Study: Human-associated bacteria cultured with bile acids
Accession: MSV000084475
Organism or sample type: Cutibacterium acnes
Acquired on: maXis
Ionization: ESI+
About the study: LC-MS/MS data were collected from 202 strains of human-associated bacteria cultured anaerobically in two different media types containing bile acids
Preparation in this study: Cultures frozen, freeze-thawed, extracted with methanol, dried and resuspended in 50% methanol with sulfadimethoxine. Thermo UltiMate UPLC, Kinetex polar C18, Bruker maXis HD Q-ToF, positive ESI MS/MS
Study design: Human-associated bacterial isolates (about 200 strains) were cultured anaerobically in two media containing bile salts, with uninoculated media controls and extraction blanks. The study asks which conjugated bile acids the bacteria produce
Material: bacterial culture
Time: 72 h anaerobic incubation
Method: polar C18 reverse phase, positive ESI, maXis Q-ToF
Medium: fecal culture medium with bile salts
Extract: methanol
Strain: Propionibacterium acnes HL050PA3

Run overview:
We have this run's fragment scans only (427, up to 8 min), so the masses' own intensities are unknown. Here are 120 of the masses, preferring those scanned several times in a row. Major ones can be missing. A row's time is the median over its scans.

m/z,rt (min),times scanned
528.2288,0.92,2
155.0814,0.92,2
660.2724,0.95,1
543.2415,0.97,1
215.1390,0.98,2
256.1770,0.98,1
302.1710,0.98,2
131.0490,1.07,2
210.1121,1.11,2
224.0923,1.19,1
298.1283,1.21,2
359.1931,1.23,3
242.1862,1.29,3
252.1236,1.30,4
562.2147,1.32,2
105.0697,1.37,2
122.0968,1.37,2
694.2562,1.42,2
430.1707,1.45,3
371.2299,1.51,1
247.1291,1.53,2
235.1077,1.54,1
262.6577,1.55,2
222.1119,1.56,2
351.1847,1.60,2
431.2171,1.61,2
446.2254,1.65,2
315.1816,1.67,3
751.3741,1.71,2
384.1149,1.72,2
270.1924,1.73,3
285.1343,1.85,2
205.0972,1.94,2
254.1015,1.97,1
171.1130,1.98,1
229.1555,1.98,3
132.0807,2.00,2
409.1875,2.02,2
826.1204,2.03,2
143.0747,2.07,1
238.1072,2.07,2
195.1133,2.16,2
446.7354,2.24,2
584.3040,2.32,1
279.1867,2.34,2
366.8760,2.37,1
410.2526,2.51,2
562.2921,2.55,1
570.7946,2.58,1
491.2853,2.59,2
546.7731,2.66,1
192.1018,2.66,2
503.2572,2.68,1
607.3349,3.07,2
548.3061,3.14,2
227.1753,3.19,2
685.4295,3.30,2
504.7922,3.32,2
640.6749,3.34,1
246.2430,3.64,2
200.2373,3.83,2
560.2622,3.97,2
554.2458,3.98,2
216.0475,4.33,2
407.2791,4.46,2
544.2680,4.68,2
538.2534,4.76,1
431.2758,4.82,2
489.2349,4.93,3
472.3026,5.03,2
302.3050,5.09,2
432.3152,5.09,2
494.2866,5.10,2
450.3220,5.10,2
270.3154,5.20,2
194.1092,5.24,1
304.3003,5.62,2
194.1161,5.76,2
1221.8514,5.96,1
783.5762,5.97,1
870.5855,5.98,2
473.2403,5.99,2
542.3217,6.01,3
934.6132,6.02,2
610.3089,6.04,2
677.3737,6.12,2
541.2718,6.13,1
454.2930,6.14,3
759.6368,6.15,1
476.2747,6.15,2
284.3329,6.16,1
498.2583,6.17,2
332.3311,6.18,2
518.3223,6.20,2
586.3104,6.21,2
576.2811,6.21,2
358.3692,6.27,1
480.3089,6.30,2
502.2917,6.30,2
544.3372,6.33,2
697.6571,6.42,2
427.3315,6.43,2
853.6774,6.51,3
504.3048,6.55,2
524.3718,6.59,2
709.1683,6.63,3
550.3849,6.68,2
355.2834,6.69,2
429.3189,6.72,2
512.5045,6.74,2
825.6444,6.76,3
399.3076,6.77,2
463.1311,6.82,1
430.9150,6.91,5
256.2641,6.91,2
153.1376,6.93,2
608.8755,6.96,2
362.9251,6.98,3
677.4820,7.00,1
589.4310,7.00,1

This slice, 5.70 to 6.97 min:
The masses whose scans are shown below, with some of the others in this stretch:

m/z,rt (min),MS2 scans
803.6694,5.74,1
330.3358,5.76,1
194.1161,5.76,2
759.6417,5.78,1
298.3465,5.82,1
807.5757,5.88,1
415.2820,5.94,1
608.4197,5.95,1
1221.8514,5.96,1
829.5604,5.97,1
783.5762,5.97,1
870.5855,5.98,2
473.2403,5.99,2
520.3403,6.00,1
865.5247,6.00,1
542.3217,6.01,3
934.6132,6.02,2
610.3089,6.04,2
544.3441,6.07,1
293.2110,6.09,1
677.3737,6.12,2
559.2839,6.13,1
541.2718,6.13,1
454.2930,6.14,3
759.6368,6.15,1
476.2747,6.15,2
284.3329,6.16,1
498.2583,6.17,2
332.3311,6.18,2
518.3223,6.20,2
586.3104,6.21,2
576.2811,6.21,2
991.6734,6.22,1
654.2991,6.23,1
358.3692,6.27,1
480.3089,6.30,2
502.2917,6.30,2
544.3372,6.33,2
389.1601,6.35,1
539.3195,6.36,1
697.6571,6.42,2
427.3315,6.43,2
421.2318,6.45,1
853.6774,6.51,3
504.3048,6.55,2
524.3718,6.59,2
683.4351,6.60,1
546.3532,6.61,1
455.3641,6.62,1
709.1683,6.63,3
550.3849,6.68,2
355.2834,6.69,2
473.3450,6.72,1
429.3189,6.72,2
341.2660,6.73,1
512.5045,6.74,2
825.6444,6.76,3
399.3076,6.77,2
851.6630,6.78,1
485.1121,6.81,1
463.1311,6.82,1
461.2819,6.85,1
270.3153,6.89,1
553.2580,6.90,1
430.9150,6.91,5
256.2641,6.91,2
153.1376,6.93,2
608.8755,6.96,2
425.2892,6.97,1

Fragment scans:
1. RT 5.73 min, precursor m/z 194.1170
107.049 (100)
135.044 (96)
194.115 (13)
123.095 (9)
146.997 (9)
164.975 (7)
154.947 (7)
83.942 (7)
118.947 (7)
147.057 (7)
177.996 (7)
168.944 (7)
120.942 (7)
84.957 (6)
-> Composition C11H16NO2+; not identified further. A better scan would help confirm this. Estimated probability 0.98.
Peaks:
135.044 = C8H7O2+ loss of C3H9N
107.049 = C7H7O+ loss of C4H9NO
Structure candidates for C11H16NO2 [M]+, most likely first:
(4-carboxyphenyl)methyl-trimethylazanium, C[N+](C)(C)Cc1ccc(C(=O)O)cc1: 0.24
other: 0.76

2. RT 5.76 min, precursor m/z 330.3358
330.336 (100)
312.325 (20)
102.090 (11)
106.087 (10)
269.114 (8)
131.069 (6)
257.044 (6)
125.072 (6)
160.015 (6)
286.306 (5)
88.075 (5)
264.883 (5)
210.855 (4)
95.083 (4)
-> Tentative composition C20H44NO2+.

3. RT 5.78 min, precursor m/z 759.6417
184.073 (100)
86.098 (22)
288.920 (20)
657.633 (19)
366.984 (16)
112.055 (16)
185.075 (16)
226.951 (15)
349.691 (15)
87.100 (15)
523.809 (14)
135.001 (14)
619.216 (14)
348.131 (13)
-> [M+H]+ of SM 38:1;O2, C43H87N2O6P (rule-based lipid annotation).
Peaks:
657.633 = C41H86O3P+
184.073 = C5H15NO4P+

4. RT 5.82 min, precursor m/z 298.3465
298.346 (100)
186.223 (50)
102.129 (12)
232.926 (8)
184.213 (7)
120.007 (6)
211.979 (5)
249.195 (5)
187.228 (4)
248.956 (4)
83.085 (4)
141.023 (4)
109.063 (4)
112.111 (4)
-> Composition C20H44N+; not identified further. A better scan would help confirm this.

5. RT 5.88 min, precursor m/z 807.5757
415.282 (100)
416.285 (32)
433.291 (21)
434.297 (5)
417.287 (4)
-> Composition C48H80NaO8+; not identified further. Estimated probability 0.97. Likely class: Steroids and steroid derivatives.
Peaks:
433.291 = C24H42NaO5+

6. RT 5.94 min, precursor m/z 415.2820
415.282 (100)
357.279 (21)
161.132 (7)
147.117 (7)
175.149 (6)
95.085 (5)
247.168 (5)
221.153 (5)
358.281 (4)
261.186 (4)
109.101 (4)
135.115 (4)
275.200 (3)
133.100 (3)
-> Composition C24H40NaO4+; not identified further. Estimated probability 1.00. Likely class: Steroids and steroid derivatives.
Peaks:
415.282 = C24H40NaO4+ precursor
357.279 = C24H37O2+
275.200 = C18H27O2+
261.186 = C17H25O2+
221.153 = C14H21O2+
175.149 = C13H19+
161.132 = C12H17+
147.117 = C11H15+
109.101 = C8H13+
95.085 = C7H11+

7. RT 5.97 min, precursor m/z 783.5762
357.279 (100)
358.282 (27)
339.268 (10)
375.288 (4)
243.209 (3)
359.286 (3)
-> [M+H]+ of C48H78O8; a weak lead is CC(CCC(=O)O)C1CCC2C3C(O)CC4CC(OC(=O)CCC(C)C5CCC6C7C(O)CC8CC(O)CCC8(C)C7CC(O)C56C)CCC4(C)C3CCC12C or something close to it. Estimated probability 0.51.
Peaks:
357.279 = C24H37O2+
339.268 = C24H35O+
Structure candidates for C48H78O8 [M+H]+, most likely first:
CC(CCC(=O)O)C1CCC2C3C(O)CC4CC(OC(=O)CCC(C)C5CCC6C7C(O)CC8CC(O)CCC8(C)C7CC(O)C56C)CCC4(C)C3CCC12C: 0.38
CC(CCC(=O)OC1CCC2(C)C(C1)CC(O)C1C2CC(O)C2(C)C(C(C)CCC(=O)O)CCC12)C1CCC2C3CCC4CC(O)CCC4(C)C3CC(O)C12C: 0.10
CC(CCC(=O)OC1CCC2(C)C(C1)CC(O)C1C2CC(O)C2(C)C(C(C)CCC(=O)O)CCC12)C1CCC2C3C(O)CC4CC(O)CCC4(C)C3CCC12C: 0.07
other: 0.45

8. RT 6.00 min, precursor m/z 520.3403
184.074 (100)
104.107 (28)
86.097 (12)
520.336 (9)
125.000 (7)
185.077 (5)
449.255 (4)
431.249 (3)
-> Fragments are those of a lysophosphatidylcholine. Mass fits LPC 18:2, C26H50NO7P, as [M+H]+.
Peaks:
520.336 = C26H51NO7P+ precursor
184.074 = C5H15NO4P+
125.000 = C2H6O4P+
104.107 = C5H14NO+
86.097 = C5H12N+

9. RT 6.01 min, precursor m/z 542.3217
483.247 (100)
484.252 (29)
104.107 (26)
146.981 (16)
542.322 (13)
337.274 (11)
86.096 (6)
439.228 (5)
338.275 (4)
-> Comes out with scan 8, and together they fit one molecule, C26H50NO7P, as [M+H]+ there and [M+Na]+ here. That would make the ion C26H50NNaO7P+.
Peaks:
542.322 = C26H50NNaO7P+ precursor
483.247 = C23H41NaO7P+ loss of C3H9N
337.274 = C21H37O3+
146.981 = C2H5NaO4P+
104.107 = C5H14NO+
86.096 = C5H12N+

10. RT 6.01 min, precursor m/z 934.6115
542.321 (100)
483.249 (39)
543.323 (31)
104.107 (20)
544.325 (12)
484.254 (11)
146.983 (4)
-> Tentative composition C50H90NNaO11P+. Another ion of the same compound would help confirm this. Estimated probability 0.65.
Peaks:
104.107 = C5H14NO+

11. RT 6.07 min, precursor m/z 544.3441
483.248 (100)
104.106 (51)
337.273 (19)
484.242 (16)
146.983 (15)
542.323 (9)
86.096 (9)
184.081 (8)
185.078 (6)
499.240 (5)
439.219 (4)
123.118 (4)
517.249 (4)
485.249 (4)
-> Tentative composition C28H51NO7P+. Some main peaks are unassigned, so the spectrum may be mixed.

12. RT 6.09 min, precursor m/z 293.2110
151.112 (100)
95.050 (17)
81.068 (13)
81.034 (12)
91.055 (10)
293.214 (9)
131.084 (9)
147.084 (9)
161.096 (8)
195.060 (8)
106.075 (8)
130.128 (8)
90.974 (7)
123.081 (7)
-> Tentative composition C18H29O3+. Estimated probability 0.76.
Peaks:
161.096 = C11H13O+
151.112 = C10H15O+
123.081 = C8H11O+
95.050 = C6H7O+
91.055 = C7H7+
81.034 = C5H5O+

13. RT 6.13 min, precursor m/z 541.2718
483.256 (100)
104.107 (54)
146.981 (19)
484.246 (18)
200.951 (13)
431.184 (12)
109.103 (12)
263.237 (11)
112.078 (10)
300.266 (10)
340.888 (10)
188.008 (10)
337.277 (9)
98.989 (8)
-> By mass alone: 104.107 C5H14NO+. Possible markers: 104.107 (choline).

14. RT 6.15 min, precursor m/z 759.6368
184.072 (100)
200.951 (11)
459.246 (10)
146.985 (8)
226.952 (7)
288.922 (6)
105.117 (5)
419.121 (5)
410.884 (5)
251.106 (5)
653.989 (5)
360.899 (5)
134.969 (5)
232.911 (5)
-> Tentative composition C43H88N2O6P+.

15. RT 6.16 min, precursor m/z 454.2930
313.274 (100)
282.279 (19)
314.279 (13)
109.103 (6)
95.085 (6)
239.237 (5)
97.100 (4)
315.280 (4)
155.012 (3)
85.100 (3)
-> [M+H]+ of LPE 16:0, C21H44NO7P (rule-based lipid annotation).
Peaks:
313.274 = C19H37O3+
282.279 = C18H36NO+
239.237 = C16H31O+
95.085 = C7H11+

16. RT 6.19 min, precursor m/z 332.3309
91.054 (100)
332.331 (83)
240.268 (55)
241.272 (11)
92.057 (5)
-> Benzyl-dimethyl-tetradecylammonium, CCCCCCCCCCCCCC[N+](C)(C)Cc1ccccc1 or a close isomer (C23H42N, [M]+). Estimated probability 0.96. Likely class: Benzene and substituted derivatives.
Peaks:
332.331 = C23H42N+ precursor
240.268 = C16H34N+ loss of C7H8
91.054 = C7H7+

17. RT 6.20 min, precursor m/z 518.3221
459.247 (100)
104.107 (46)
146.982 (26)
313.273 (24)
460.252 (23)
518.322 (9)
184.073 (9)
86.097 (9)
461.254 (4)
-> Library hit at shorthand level: LPC 16:0 | C24H50NO7P | [M+Na]+. The spectrum gives chain length, not branching or attachment site. Compound class: lysophosphatidylcholine.
Peaks:
518.322 = C24H50NNaO7P+ precursor
459.247 = C21H41NaO7P+ loss of C3H9N
313.273 = C19H37O3+
146.982 = C2H5NaO4P+
104.107 = C5H14NO+
86.097 = C5H12N+

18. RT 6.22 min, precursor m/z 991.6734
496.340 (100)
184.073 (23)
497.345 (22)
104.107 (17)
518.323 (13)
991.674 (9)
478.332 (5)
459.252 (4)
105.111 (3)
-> Comes out with scan 17, and the two masses fit one molecule, C24H50NO7P, as [M+Na]+ there and [2M+H]+ here. That would make the ion C48H101N2O14P2+.
Peaks:
991.674 = C48H101N2O14P2+ precursor
518.323 = C26H49NO7P+
478.332 = C31H44NO3+
184.073 = C5H15NO4P+
104.107 = C5H14NO+

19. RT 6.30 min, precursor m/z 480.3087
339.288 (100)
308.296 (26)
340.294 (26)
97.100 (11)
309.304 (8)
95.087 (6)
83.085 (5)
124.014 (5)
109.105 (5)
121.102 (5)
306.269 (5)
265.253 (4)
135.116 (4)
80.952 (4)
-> Lipid: LPE 18:1 (C23H46NO7P, [M+H]+).
Peaks:
339.288 = C21H39O3+
308.296 = C20H38NO+
265.253 = C18H33O+
135.116 = C10H15+
97.100 = C7H13+
83.085 = C6H11+

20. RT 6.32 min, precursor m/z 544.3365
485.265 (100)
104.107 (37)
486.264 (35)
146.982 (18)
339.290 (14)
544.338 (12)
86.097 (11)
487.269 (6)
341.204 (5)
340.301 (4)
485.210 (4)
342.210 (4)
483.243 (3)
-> Ion C26H52NNaO7P+, likely [M+Na]+ of C26H52NO7P; structure open. Estimated probability 0.94. Likely class: Glycerophospholipids.
Peaks:
544.338 = C26H52NNaO7P+ precursor
485.265 = C23H43NaO7P+ loss of C3H9N
340.301 = C24H38N+
339.290 = C21H39O3+
146.982 = C2H5NaO4P+
104.107 = C5H14NO+

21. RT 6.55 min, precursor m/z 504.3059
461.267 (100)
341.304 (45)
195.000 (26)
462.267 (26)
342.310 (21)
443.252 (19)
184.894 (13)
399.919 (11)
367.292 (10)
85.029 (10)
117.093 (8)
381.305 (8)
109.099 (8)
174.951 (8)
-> Composition C23H48NNaO7P+; not identified further.

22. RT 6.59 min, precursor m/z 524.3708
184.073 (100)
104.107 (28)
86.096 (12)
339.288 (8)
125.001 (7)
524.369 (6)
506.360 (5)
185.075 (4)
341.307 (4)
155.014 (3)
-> Level 3: LPC 18:0 | C26H54NO7P | [M+H]+. The spectrum gives chain length, not branching or attachment site.
Peaks:
524.369 = C26H55NO7P+ precursor
506.360 = C26H53NO6P+ loss of H2O
339.288 = C21H39O3+
184.073 = C5H15NO4P+
104.107 = C5H14NO+
86.096 = C5H12N+

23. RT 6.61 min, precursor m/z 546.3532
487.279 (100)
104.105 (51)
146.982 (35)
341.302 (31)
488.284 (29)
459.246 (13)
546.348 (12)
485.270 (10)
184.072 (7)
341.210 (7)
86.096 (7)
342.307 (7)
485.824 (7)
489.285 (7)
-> Elutes with scan 22, and the two masses fit one molecule, C26H54NO7P, as [M+H]+ there and [M+Na]+ here. Tentatively the lipid LPC 18:0 (C26H54NO7P, [M+Na]+). Estimated probability 0.65.
Peaks:
546.348 = C26H54NNaO7P+ precursor
487.279 = C23H45NaO7P+ loss of C3H9N
459.246 = C21H41NaO7P+ loss of C5H13N
146.982 = C2H5NaO4P+
86.096 = C5H12N+

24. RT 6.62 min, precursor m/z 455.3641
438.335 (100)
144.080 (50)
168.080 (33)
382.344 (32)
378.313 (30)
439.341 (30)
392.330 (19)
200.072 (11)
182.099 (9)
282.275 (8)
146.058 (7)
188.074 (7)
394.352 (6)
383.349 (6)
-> Ion C29H47N2O2+, likely [M+H]+ of C29H46N2O2; structure open. Estimated probability 0.93.
Peaks:
438.335 = C29H44NO2+ loss of NH3
392.330 = C28H42N+ loss of CH5NO2
378.313 = C27H40N+ loss of C2H7NO2
168.080 = C12H10N+
144.080 = C10H10N+
Structure candidates for C29H46N2O2 [M+H]+, most likely first:
CCCCCCCCCCCCCCCCCC1NC(C(=O)O)Cc2c1[nH]c1ccccc21 (in silico): 0.20
other: 0.80

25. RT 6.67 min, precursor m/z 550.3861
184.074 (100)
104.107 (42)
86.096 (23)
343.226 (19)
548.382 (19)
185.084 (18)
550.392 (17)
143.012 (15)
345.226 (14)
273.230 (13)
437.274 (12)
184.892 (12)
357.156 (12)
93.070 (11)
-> Level 3: LPC 20:1 | C28H56NO7P | [M+H]+.
Peaks:
550.392 = C28H57NO7P+ precursor
343.226 = C15H36O6P+
185.084 = C12H11NO+•
184.074 = C5H15NO4P+
104.107 = C5H14NO+
93.070 = C7H9+
86.096 = C5H12N+

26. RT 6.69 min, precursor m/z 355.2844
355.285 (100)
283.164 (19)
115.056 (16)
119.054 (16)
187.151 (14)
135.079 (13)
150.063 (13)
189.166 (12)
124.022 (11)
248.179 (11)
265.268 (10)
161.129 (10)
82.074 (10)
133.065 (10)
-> Tentative composition C21H39O4+. A better scan would help confirm this. Some main peaks are unassigned, so the spectrum may be mixed.

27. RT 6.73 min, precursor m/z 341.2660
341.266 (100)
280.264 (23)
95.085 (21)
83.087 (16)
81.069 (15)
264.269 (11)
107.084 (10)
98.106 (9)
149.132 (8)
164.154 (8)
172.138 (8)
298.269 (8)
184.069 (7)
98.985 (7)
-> By mass alone: 95.085 C7H11+, 81.069 C6H9+.

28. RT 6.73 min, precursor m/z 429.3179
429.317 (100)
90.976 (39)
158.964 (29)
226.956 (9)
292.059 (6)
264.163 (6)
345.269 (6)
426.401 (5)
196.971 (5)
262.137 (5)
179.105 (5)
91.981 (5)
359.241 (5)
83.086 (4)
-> By mass alone: 83.086 C6H11+.

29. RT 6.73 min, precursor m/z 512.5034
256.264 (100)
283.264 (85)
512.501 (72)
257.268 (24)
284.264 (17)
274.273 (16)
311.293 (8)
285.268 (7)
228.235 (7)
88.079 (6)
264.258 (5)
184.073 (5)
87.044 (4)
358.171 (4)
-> Composition C32H66NO3+; not identified further. A better scan would help confirm this. Estimated probability 0.94.
Peaks:
512.501 = C32H66NO3+ precursor
311.293 = C20H39O2+
283.264 = C18H35O2+
274.273 = C16H36NO2+
256.264 = C16H34NO+

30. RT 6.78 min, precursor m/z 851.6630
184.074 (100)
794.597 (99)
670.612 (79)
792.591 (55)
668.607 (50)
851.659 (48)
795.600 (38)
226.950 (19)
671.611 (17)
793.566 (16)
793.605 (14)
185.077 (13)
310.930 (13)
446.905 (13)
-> Tentative composition C49H92N2O7P+. Estimated probability 0.76.
Peaks:
851.659 = C49H92N2O7P+ precursor
792.591 = C46H83NO7P+ loss of C3H9N
670.612 = C44H80NO3+
668.607 = C41H83NO3P+
184.074 = C5H15NO4P+

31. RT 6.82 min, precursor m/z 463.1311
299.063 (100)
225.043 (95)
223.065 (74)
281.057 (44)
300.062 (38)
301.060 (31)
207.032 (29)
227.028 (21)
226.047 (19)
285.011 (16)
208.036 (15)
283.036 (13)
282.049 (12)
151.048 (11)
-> Likely siloxane background ion. Estimated probability 0.92.

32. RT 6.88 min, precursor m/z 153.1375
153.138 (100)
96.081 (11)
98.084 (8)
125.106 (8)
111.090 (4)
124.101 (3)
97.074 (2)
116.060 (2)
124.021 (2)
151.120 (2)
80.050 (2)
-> Precursor loses C2H4 to 125.106, C3H6 to 111.090, C4H8 to 97.074. By mass alone: 96.081 C6H10N+, 80.050 C5H6N+.

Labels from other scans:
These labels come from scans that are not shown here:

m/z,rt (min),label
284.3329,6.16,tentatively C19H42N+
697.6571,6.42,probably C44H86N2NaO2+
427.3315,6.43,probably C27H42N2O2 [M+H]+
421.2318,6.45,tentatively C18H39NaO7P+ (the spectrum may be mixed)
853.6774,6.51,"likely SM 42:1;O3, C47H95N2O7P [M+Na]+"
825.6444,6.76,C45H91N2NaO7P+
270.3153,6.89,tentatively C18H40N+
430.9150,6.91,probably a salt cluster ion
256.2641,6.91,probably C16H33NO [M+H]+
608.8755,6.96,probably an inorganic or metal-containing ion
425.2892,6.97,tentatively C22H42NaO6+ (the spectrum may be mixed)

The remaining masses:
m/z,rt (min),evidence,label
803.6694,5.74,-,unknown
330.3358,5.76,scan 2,tentatively C20H44NO2+
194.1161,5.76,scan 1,probably C11H16NO2+
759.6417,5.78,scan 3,"SM 38:1;O2, C43H87N2O6P [M+H]+"
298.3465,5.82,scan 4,probably C20H44N+
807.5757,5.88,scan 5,C48H80NaO8+
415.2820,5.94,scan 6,C24H40NaO4+
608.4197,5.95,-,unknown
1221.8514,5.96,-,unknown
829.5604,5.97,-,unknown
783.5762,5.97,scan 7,"tentatively CC(CCC(=O)O)C1CCC2C3C(O)CC4CC(OC(=O)CCC(C)C5CCC6C7C(O)CC8CC(O)CCC8(C)C7CC(O)C56C)CCC4(C)C3CCC12C or an isomer, C48H78O8 [M+H]+"
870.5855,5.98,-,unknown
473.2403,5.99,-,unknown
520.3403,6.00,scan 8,"LPC 18:2, C26H50NO7P [M+H]+"
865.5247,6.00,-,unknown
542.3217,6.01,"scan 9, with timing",probably [M+Na]+ of the molecule that gives 520.3403 (LPC 18:2)
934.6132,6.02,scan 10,tentatively C50H90NNaO11P+
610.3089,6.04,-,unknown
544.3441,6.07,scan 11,tentatively C28H51NO7P+ (the spectrum may be mixed)
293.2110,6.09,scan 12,tentatively C18H29O3+
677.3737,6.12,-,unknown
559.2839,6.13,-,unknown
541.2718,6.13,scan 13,unknown
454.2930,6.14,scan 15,"LPE 16:0, C21H44NO7P [M+H]+"
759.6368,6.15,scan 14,tentatively C43H88N2O6P+
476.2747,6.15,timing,probably [M+Na]+ of the molecule that gives 454.2930 (LPE 16:0)
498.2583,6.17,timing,probably [M+2Na-H]+ of the molecule that gives 454.2930 (LPE 16:0)
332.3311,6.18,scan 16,"Benzyl-dimethyl-tetradecylammonium or an isomer, C23H42N [M]+, usually a lab contaminant"
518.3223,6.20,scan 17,"putatively LPC 16:0, C24H50NO7P [M+Na]+"
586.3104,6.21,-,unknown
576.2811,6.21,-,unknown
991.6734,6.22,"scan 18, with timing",probably [2M+H]+ of the molecule that gives 518.3223 (putatively LPC 16:0)
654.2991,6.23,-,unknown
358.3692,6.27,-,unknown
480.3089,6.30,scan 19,"LPE 18:1, C23H46NO7P [M+H]+"
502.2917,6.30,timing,probably [M+Na]+ of the molecule that gives 480.3089 (LPE 18:1)
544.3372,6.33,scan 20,probably C26H52NO7P [M+Na]+
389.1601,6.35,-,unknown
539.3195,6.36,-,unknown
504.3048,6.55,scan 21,probably C23H48NNaO7P+
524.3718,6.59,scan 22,"LPC 18:0, C26H54NO7P [M+H]+"
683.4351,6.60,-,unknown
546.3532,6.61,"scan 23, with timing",probably [M+Na]+ of the molecule that gives 524.3718 (LPC 18:0)
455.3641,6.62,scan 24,probably C29H46N2O2 [M+H]+
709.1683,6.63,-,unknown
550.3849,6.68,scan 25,"LPC 20:1, C28H56NO7P [M+H]+"
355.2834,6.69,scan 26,tentatively C21H39O4+ (the spectrum may be mixed)
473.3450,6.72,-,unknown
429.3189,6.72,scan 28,unknown
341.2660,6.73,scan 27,unknown
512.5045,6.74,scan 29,probably C32H66NO3+
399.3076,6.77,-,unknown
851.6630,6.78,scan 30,tentatively C49H92N2O7P+
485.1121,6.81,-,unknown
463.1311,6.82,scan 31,probably a siloxane background ion
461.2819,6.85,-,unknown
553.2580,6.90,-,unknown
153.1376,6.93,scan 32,unknown

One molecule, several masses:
- At 6.00 min, 2 masses probably come from one molecule, LPC 18:2 (C26H50NO7P): 520.3403 [M+H]+ and 542.3217 [M+Na]+.
- At 6.14 min, 3 masses probably come from one molecule, LPE 16:0 (C21H44NO7P): 454.2930 [M+H]+, 476.2747 [M+Na]+ and 498.2583 [M+2Na-H]+.
- At 6.20 min, 2 masses probably come from one molecule, putatively LPC 16:0 (C24H50NO7P): 518.3223 [M+Na]+ and 991.6734 [2M+H]+.
- At 6.30 min, 2 masses probably come from one molecule, LPE 18:1 (C23H46NO7P): 480.3089 [M+H]+ and 502.2917 [M+Na]+.
- At 6.59 min, 2 masses probably come from one molecule, LPC 18:0 (C26H54NO7P): 524.3718 [M+H]+ and 546.3532 [M+Na]+.